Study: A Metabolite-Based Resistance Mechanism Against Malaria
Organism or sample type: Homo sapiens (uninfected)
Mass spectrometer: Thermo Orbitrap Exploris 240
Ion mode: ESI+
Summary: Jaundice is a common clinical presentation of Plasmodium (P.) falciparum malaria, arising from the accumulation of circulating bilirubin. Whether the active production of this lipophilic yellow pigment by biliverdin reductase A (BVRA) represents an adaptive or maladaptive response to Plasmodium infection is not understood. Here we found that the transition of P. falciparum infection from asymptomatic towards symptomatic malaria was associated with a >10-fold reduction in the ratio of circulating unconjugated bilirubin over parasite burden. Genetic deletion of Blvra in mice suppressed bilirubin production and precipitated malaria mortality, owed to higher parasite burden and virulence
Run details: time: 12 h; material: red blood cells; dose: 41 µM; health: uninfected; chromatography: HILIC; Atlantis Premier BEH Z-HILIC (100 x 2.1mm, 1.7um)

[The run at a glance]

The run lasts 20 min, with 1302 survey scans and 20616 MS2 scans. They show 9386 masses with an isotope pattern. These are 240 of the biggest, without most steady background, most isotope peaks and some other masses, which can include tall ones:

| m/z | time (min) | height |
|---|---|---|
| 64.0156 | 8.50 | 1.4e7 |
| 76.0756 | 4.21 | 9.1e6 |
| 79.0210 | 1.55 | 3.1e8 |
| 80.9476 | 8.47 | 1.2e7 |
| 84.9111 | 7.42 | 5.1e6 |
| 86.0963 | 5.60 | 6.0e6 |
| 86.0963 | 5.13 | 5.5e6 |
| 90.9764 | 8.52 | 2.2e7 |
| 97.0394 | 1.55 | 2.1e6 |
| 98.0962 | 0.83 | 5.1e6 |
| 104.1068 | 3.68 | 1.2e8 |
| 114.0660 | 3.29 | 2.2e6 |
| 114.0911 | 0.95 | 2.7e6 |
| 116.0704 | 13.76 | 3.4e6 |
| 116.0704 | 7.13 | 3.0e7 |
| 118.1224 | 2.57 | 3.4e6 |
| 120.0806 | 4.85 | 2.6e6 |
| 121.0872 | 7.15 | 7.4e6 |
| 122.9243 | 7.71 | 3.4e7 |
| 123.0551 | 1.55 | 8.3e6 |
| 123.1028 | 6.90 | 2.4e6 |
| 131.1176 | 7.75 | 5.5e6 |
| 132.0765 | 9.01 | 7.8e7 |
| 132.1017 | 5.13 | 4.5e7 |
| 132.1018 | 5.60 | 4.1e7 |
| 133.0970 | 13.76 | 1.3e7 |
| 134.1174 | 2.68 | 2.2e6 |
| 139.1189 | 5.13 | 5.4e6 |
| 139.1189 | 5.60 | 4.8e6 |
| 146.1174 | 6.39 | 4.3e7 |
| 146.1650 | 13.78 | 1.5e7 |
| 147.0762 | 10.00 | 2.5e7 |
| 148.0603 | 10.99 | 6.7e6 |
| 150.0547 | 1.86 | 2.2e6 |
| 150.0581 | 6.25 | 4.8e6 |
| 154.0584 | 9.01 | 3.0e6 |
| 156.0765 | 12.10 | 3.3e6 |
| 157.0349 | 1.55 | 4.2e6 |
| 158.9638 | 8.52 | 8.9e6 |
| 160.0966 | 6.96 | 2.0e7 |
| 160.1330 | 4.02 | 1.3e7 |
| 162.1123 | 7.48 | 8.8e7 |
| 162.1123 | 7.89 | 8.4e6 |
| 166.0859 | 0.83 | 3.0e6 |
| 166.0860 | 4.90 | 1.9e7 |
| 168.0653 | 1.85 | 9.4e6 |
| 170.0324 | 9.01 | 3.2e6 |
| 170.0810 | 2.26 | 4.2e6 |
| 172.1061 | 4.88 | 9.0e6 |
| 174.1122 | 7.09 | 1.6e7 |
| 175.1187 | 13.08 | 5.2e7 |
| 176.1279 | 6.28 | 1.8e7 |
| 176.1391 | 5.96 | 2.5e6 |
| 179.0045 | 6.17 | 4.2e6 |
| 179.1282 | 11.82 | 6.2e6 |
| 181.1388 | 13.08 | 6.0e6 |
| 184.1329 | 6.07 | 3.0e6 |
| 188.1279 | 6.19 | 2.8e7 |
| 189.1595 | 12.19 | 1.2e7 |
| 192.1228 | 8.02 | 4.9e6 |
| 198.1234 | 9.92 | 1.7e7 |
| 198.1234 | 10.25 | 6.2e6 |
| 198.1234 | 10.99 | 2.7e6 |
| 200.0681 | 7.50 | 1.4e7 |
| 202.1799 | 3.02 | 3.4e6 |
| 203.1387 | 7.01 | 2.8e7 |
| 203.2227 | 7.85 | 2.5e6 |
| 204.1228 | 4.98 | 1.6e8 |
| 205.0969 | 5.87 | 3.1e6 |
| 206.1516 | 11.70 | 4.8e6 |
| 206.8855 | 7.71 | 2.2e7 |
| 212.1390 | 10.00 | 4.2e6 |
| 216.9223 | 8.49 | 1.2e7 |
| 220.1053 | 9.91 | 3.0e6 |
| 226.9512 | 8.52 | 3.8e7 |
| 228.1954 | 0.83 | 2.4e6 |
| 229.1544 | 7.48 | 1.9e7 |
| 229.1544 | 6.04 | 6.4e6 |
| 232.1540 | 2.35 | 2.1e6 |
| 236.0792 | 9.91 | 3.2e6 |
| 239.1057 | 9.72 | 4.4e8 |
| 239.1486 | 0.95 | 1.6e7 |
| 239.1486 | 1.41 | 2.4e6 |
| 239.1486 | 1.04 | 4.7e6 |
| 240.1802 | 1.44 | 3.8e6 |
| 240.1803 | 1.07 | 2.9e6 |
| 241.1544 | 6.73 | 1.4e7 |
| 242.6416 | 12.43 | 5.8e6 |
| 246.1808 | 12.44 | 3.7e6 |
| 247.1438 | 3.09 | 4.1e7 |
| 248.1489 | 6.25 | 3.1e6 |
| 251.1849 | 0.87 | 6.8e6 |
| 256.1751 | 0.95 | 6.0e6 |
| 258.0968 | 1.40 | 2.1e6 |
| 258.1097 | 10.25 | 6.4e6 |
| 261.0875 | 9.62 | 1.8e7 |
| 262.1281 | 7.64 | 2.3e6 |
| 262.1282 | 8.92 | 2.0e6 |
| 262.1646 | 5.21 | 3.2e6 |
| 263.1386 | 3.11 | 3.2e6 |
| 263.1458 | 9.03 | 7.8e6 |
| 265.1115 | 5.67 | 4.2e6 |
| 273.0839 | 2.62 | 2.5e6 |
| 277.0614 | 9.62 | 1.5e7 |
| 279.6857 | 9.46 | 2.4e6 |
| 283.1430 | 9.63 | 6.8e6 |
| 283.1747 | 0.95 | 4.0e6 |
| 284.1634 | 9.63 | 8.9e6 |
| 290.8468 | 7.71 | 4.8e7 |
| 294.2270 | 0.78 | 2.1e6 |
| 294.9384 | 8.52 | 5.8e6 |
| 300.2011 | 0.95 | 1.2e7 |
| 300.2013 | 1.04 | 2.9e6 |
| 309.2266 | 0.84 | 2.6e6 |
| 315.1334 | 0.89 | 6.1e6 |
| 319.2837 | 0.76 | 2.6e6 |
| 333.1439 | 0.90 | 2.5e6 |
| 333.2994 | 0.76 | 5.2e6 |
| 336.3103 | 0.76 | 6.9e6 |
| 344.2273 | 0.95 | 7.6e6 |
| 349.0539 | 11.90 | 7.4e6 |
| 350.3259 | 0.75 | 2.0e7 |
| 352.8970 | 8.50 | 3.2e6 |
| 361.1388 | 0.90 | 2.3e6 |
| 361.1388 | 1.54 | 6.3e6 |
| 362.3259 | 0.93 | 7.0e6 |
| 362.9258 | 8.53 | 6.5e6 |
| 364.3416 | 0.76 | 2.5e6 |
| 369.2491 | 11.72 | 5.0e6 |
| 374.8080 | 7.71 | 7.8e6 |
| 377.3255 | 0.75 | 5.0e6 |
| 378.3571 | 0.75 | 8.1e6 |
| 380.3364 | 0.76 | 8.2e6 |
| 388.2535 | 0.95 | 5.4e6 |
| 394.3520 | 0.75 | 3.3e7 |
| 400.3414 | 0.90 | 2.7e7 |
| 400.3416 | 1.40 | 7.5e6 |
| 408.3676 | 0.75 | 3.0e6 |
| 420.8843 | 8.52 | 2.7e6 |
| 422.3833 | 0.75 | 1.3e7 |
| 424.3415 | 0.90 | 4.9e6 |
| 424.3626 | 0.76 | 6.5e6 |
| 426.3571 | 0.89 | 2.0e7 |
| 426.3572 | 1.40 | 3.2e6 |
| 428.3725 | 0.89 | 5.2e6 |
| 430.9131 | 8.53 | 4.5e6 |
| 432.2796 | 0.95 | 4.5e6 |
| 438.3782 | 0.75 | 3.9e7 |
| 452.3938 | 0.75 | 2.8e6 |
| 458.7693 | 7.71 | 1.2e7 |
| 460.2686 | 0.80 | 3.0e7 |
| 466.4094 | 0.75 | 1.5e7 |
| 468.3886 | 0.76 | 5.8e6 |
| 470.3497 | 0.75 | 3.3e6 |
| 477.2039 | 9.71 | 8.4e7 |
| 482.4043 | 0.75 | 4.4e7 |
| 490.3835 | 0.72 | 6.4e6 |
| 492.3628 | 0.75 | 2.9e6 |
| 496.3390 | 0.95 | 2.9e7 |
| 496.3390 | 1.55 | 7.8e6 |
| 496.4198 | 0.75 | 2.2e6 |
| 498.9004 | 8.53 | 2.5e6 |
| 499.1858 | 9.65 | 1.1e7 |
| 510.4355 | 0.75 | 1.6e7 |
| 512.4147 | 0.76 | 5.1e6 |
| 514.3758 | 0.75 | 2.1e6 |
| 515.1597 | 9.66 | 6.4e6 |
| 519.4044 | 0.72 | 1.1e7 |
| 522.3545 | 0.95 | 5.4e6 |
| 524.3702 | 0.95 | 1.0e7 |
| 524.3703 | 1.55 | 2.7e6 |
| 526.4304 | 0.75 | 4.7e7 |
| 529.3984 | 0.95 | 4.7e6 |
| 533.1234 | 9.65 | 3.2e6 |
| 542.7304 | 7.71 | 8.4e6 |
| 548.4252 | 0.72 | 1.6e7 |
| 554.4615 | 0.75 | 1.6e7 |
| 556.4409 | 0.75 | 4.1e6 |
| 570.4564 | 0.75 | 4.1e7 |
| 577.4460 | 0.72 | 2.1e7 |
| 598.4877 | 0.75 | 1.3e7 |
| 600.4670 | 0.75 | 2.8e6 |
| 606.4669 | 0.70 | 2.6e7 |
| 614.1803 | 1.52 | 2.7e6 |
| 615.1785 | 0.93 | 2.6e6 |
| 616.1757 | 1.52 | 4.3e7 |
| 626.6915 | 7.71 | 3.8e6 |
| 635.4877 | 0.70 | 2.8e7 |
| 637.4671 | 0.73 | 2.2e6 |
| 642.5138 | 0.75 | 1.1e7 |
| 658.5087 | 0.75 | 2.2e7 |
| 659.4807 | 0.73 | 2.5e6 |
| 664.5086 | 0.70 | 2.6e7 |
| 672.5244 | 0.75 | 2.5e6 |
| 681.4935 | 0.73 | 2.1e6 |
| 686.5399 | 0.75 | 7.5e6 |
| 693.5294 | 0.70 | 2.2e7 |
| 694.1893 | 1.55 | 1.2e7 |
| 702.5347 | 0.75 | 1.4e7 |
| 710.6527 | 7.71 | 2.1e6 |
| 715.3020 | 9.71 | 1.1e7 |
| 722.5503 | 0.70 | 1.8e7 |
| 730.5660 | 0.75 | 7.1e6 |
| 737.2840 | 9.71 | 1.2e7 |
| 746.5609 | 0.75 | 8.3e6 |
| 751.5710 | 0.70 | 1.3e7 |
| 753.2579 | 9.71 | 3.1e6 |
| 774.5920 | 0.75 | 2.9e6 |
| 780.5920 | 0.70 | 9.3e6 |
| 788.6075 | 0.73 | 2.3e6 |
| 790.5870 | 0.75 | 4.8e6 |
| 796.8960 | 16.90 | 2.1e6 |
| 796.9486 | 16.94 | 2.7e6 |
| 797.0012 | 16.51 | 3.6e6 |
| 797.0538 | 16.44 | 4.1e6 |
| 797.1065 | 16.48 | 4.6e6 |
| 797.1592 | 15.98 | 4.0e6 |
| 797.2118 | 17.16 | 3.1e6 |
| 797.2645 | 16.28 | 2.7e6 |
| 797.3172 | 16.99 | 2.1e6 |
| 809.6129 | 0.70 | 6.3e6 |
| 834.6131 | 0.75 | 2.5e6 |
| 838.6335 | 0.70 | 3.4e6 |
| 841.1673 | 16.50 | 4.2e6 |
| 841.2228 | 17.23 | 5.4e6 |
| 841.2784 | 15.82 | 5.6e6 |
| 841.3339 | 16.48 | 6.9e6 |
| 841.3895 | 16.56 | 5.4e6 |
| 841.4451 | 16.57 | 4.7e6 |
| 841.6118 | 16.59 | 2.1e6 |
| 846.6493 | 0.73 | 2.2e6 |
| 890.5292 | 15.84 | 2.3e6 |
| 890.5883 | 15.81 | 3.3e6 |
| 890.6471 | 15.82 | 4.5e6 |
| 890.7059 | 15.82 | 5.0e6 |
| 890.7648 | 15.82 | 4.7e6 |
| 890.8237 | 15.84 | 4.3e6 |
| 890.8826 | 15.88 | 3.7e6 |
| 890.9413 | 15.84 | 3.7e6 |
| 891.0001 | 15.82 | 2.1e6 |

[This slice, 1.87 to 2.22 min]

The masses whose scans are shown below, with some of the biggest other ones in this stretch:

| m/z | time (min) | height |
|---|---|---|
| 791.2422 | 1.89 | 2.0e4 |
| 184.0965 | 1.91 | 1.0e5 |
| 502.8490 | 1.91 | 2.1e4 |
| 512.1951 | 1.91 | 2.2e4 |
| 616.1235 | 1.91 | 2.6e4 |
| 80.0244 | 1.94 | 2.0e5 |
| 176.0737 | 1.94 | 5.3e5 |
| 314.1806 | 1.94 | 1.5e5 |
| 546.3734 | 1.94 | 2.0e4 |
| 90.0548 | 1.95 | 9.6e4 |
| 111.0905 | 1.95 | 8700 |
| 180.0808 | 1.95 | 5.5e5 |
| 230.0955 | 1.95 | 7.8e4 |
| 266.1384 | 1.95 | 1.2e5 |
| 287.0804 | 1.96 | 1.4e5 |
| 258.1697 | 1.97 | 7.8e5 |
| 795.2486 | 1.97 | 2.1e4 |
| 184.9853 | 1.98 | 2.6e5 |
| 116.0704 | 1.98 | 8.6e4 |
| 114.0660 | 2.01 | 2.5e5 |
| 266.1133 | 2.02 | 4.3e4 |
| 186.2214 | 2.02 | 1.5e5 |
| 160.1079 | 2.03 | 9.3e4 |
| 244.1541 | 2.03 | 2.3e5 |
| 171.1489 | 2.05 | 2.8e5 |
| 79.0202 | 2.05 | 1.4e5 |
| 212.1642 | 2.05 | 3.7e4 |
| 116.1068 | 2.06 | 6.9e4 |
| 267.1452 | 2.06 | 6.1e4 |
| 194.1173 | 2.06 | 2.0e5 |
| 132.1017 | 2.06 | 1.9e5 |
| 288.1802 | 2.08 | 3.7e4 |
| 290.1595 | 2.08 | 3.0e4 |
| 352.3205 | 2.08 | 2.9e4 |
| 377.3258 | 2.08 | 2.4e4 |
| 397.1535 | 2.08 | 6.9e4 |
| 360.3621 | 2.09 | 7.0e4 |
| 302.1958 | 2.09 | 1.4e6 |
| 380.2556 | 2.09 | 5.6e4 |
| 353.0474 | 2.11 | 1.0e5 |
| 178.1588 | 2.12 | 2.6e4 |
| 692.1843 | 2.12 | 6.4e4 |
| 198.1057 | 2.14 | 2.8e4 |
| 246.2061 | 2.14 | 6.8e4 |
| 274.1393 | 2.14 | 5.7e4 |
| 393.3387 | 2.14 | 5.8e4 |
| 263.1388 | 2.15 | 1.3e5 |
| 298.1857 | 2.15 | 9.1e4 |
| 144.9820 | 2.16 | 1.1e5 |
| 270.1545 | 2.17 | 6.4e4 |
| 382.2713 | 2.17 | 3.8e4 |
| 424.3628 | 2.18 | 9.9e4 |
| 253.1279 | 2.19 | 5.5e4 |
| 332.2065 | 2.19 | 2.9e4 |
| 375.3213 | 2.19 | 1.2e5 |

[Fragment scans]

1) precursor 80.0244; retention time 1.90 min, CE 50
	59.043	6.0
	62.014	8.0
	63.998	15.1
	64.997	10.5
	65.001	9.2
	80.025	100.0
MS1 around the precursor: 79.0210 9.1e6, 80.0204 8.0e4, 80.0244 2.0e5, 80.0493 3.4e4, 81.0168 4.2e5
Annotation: The ion is C2H7OS+. What was isolated is the M+1 isotope of that ion.

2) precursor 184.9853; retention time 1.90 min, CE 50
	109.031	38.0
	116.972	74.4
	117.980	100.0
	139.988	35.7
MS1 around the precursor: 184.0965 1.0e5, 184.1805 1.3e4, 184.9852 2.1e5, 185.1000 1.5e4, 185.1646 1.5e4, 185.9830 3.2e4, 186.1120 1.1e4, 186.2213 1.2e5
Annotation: Likely inorganic or metal-containing ion.

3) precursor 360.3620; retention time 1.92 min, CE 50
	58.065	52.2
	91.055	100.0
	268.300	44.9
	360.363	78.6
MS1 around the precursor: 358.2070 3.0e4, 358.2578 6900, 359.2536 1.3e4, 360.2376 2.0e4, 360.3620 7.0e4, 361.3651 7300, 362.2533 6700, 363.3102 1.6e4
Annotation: [M]+ of C25H46N; a weak lead is Cetalkonium, CCCCCCCCCCCCCCCC[N+](C)(C)Cc1ccccc1 or something close to it.
Peak assignments: 360.363 C25H46N+ precursor | 268.300 C18H38N+ (C7H8 lost) | 91.055 C7H7+ | 58.065 C3H8N+

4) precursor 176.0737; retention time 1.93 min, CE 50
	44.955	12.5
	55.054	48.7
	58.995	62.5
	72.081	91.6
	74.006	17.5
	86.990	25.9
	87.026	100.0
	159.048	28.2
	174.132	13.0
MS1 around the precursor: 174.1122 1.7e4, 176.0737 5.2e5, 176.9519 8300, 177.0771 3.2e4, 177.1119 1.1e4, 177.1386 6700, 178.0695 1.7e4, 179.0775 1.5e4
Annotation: Ion C7H14NO2S+, likely [M+H]+ of C7H13NO2S; structure open.
Peak assignments: 159.048 C7H11O2S+ (NH3 lost) | 87.026 C4H7S+ (C3H7NO2 lost) | 86.990 C3H3OS+ (C4H11NO lost) | 74.006 C2H4NS+ | 72.081 C4H10N+ | 58.995 C2H3S+ | 55.054 C4H7+
Structure candidates for C7H13NO2S [M+H]+, most likely first: 2-propyl-1,3-thiazolidine-4-carboxylic acid, CCCC1NC(C(=O)O)CS1, p=0.14 | 2-propan-2-yl-1,3-thiazolidine-4-carboxylic acid, CC(C)C1NC(C(=O)O)CS1, p=0.08 | not listed, p=0.78

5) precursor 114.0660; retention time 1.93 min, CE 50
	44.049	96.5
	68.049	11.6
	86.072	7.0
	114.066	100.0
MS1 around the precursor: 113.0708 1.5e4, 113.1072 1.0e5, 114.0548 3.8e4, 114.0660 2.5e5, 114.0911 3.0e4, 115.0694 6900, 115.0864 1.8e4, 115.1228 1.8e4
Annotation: Likely Creatinine, CN1CC(=O)NC1=N (C4H7N3O, [M+H]+).
Peak assignments: 114.066 C4H8N3O+ precursor | 86.072 C3H8N3+ (CO lost) | 44.049 C2H6N+ (C2H2N2O lost)
Structure candidates for C4H7N3O [M+H]+, most likely first: Creatinine, CN1CC(=O)NC1=N, p=0.85 | not listed, p=0.15

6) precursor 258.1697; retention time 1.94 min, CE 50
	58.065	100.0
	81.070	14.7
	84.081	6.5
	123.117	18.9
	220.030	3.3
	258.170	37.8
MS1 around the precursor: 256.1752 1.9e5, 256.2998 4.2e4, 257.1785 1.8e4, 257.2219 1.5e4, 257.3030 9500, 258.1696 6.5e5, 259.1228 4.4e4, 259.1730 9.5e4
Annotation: The ion is C13H24NO4+.
Peak assignments: 258.170 C13H24NO4+ precursor | 123.117 C9H15+ | 84.081 C5H10N+ | 81.070 C6H9+ | 58.065 C3H8N+

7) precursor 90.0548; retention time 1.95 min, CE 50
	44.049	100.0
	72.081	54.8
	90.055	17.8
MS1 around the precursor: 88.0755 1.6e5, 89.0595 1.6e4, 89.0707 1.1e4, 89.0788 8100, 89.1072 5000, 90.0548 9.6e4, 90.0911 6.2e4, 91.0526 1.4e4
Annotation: The ion is C3H8NO2+. May be an in-source fragment.
Peak assignments: 90.055 C3H8NO2+ precursor | 44.049 C2H6N+ (CH2O2 lost)

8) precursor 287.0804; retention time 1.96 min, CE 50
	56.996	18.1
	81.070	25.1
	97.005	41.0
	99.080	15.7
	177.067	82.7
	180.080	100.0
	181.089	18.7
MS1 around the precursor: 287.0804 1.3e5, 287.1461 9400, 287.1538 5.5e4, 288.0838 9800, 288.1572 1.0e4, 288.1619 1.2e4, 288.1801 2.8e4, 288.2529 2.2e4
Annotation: Ion C9H21O6P2+, likely [M+H]+ of C9H20O6P2; structure open.
Peak assignments: 177.067 C7H14O3P+ | 99.080 C6H11O+ | 97.005 CH6O3P+ | 81.070 C6H9+
Structure candidates for C9H20O6P2 [M+H]+, most likely first: CCC1(COP(C)(=O)OC)COP(C)(=O)OC1, p=0.38 | not listed, p=0.62

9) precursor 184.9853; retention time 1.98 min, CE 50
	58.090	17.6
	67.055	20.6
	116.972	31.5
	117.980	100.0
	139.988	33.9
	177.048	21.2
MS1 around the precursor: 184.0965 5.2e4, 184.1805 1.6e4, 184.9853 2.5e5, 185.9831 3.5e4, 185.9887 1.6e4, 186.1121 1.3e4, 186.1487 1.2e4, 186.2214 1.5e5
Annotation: Likely inorganic or metal-containing ion.

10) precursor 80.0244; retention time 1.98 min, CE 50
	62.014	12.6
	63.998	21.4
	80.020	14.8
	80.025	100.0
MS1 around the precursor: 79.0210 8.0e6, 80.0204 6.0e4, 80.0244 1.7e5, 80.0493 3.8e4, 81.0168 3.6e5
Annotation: Likely Dimethyl sulfoxide, C[S+](C)[O-] (C2H6OS, [M+H]+). What was isolated is the M+1 isotope of that ion.

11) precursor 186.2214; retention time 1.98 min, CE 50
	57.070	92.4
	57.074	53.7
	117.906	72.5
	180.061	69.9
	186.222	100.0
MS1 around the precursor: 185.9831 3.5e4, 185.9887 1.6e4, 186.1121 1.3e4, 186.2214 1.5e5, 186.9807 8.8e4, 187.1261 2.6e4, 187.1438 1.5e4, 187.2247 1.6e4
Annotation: The ion is C12H28N+. Some main peaks are unassigned, so the spectrum may be mixed.

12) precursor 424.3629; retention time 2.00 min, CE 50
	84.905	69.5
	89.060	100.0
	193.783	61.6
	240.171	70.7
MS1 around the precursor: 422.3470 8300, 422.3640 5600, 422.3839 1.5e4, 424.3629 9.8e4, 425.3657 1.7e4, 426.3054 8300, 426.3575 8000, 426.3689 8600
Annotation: Best ion formula, uncertain: C22H50NO6+. A better scan would help confirm this. Some main peaks are unassigned, so the spectrum may be mixed.

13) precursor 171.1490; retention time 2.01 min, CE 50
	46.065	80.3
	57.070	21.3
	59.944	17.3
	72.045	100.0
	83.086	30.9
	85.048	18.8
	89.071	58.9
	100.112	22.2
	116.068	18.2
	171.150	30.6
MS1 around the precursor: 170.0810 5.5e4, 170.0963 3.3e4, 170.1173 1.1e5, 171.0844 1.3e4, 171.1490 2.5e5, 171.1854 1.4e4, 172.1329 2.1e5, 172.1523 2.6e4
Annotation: Likely 3-Cyclohexyl-1,1-dimethylurea, CN(C)C(=O)NC1CCCCC1 (C9H18N2O, [M+H]+).
Peak assignments: 171.150 C9H19N2O+ precursor | 100.112 C6H14N+ from *NC1CCCCC1 | 89.071 C3H9N2O+ (C6H10 lost) | 83.086 C6H11+ from *C1CCCCC1 | 72.045 C3H6NO+ (C6H13N lost) | 57.070 C4H9+ | 46.065 C2H8N+
Structure candidates for C9H18N2O [M+H]+, most likely first: 3-Cyclohexyl-1,1-dimethylurea, CN(C)C(=O)NC1CCCCC1, p=0.88 | not listed, p=0.12

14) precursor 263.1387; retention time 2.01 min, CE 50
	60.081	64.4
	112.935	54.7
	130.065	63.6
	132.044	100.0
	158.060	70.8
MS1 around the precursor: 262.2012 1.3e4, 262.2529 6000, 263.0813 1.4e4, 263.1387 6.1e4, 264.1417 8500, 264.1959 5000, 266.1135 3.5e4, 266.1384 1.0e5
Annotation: Best ion formula, uncertain: C14H19N2O3+. A better scan would help confirm this.
Peak assignments: 158.060 C10H8NO+ | 132.044 C8H6NO+ | 130.065 C9H8N+ | 60.081 C3H10N+

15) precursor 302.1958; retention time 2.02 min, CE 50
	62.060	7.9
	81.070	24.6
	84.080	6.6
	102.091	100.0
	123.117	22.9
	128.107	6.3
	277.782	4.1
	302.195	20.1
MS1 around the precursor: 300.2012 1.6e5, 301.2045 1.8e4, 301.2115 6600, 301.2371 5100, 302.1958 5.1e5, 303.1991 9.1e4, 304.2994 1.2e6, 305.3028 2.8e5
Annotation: Tentatively CC1(C)CC(OC(=O)CCC(=O)O)CC(C)(C)N1CCO (C15H27NO5, [M+H]+).
Peak assignments: 302.195 C15H28NO5+ precursor | 128.107 C7H14NO+ | 123.117 C9H15+ | 102.091 C5H12NO+ | 84.080 C5H10N+ | 81.070 C6H9+ | 62.060 C2H8NO+
Structure candidates for C15H27NO5 [M+H]+, most likely first: CC1(C)CC(OC(=O)CCC(=O)O)CC(C)(C)N1CCO, p=0.64 | CC1(C)CC(O)CC(C)(C)N1CCOC(=O)CCC(=O)O, p=0.05 | CCON1C(C)(C)CC(OC(=O)CCC(=O)O)CC1(C)C, p=0.04 | CC(O)N1C(C)(C)CC(OC(=O)CCC(=O)O)CC1(C)C, p=0.03 | not listed, p=0.24

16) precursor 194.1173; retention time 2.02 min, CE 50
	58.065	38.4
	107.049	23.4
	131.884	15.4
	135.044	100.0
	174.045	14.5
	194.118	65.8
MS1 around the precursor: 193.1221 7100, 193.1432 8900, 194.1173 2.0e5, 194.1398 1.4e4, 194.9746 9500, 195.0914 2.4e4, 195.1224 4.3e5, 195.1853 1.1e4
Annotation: Precursor loses C3H9N to 135.044. Small ions: 107.049 C7H7O+, 58.065 C3H8N+.

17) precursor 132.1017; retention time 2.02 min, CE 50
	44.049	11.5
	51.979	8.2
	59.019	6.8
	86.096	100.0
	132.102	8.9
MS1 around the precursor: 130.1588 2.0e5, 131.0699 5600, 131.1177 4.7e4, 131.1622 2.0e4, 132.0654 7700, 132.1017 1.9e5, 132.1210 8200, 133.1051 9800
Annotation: Ion C6H14NO2+, likely [M+H]+ of C6H13NO2; structure open.
Peak assignments: 132.102 C6H14NO2+ precursor | 86.096 C5H12N+ (CH2O2 lost) | 44.049 C2H6N+ (C4H8O2 lost)
Structure candidates for C6H13NO2 [M+H]+, most likely first: Leucine, CC(C)CC(N)C(=O)O, p=0.34 | not listed, p=0.66

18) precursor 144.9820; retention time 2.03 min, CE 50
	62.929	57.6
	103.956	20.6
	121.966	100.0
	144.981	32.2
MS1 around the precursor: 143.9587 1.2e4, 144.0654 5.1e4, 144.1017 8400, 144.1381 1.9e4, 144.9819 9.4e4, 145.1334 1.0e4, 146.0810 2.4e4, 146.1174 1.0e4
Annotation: Likely inorganic or metal-containing ion.

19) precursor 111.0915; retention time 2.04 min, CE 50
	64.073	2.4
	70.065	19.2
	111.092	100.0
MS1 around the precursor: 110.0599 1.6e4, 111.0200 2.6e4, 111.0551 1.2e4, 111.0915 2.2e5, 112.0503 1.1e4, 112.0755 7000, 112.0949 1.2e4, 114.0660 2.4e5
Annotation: The ion is C6H11N2+. A better scan would help confirm this.
Peak assignments: 111.092 C6H11N2+ precursor | 70.065 C4H8N+ (C2H3N lost)

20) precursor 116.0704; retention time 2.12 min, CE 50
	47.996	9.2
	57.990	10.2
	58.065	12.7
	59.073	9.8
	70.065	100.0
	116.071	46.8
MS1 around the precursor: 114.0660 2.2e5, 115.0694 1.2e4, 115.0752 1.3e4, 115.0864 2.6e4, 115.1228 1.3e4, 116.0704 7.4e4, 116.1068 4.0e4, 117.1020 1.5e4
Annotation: Proline, O=C(O)C1CCCN1; C5H9NO2, [M+H]+. No standard was run.
Peak assignments: 116.071 C5H10NO2+ precursor | 70.065 C4H8N+ pyrrolinium (proline/pyrrolidine immonium) | 58.065 C3H8N+ (C2H2O2 lost)
Structure candidates for C5H9NO2 [M+H]+, most likely first: Proline, O=C(O)C1CCCN1, p=0.90 | not listed, p=0.10

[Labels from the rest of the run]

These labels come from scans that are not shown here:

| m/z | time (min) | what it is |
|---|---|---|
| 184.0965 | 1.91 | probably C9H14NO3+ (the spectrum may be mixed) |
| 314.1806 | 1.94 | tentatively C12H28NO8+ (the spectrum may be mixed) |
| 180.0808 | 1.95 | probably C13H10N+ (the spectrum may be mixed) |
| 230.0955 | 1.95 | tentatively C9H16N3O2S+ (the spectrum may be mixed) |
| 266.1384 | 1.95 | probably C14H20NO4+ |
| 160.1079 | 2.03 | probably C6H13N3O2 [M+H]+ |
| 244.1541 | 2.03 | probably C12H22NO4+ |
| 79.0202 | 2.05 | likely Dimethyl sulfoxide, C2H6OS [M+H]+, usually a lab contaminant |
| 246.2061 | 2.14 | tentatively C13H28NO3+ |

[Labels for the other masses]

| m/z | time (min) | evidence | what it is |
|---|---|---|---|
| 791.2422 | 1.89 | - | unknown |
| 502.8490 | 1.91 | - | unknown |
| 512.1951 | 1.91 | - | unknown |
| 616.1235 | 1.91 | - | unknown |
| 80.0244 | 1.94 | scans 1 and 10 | perhaps an isotope peak of C2H7OS+ |
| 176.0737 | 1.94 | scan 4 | probably C7H13NO2S [M+H]+ |
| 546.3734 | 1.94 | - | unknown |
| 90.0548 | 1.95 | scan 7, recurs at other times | C3H8NO2+ (perhaps background, or a peak's tail) |
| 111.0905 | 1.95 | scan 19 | probably C6H11N2+ |
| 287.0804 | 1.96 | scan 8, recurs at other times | probably C9H20O6P2 [M+H]+ (perhaps background, or a peak's tail) |
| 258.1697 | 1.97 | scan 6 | C13H24NO4+ |
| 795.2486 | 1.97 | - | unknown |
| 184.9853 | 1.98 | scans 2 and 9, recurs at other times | probably an inorganic or metal-containing ion (perhaps background, or a peak's tail) |
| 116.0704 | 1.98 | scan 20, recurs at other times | Proline, C5H9NO2 [M+H]+ (perhaps background, or a peak's tail) |
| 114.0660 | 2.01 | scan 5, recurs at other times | likely Creatinine, C4H7N3O [M+H]+ (perhaps background, or a peak's tail) |
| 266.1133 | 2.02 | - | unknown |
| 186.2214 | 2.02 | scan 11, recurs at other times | probably C12H28N+ (the spectrum may be mixed) (perhaps background, or a peak's tail) |
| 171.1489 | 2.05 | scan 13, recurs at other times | likely 3-Cyclohexyl-1,1-dimethylurea, C9H18N2O [M+H]+ (perhaps background, or a peak's tail) |
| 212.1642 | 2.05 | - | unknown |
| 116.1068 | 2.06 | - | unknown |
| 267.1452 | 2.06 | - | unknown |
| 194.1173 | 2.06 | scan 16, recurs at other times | unknown (perhaps background, or a peak's tail) |
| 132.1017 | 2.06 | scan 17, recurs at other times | probably C6H13NO2 [M+H]+ (perhaps background, or a peak's tail) |
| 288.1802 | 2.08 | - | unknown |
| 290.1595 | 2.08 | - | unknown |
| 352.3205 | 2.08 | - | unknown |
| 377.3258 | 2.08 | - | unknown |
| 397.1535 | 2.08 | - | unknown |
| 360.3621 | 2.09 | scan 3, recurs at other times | tentatively Cetalkonium or an isomer, C25H46N [M]+, usually a lab contaminant (perhaps background, or a peak's tail) |
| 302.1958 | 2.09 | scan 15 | tentatively CC1(C)CC(OC(=O)CCC(=O)O)CC(C)(C)N1CCO, C15H27NO5 [M+H]+, usually a lab contaminant |
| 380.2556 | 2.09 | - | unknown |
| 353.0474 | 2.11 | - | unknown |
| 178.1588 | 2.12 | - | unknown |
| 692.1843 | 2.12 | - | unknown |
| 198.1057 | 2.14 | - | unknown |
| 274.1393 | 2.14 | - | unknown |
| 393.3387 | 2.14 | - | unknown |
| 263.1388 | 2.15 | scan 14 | tentatively C14H19N2O3+ |
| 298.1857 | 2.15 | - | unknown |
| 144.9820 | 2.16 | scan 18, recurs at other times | probably an inorganic or metal-containing ion (perhaps background, or a peak's tail) |
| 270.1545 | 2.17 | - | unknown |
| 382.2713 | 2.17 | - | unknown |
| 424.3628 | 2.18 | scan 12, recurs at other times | tentatively C22H50NO6+ (the spectrum may be mixed) (perhaps background, or a peak's tail) |
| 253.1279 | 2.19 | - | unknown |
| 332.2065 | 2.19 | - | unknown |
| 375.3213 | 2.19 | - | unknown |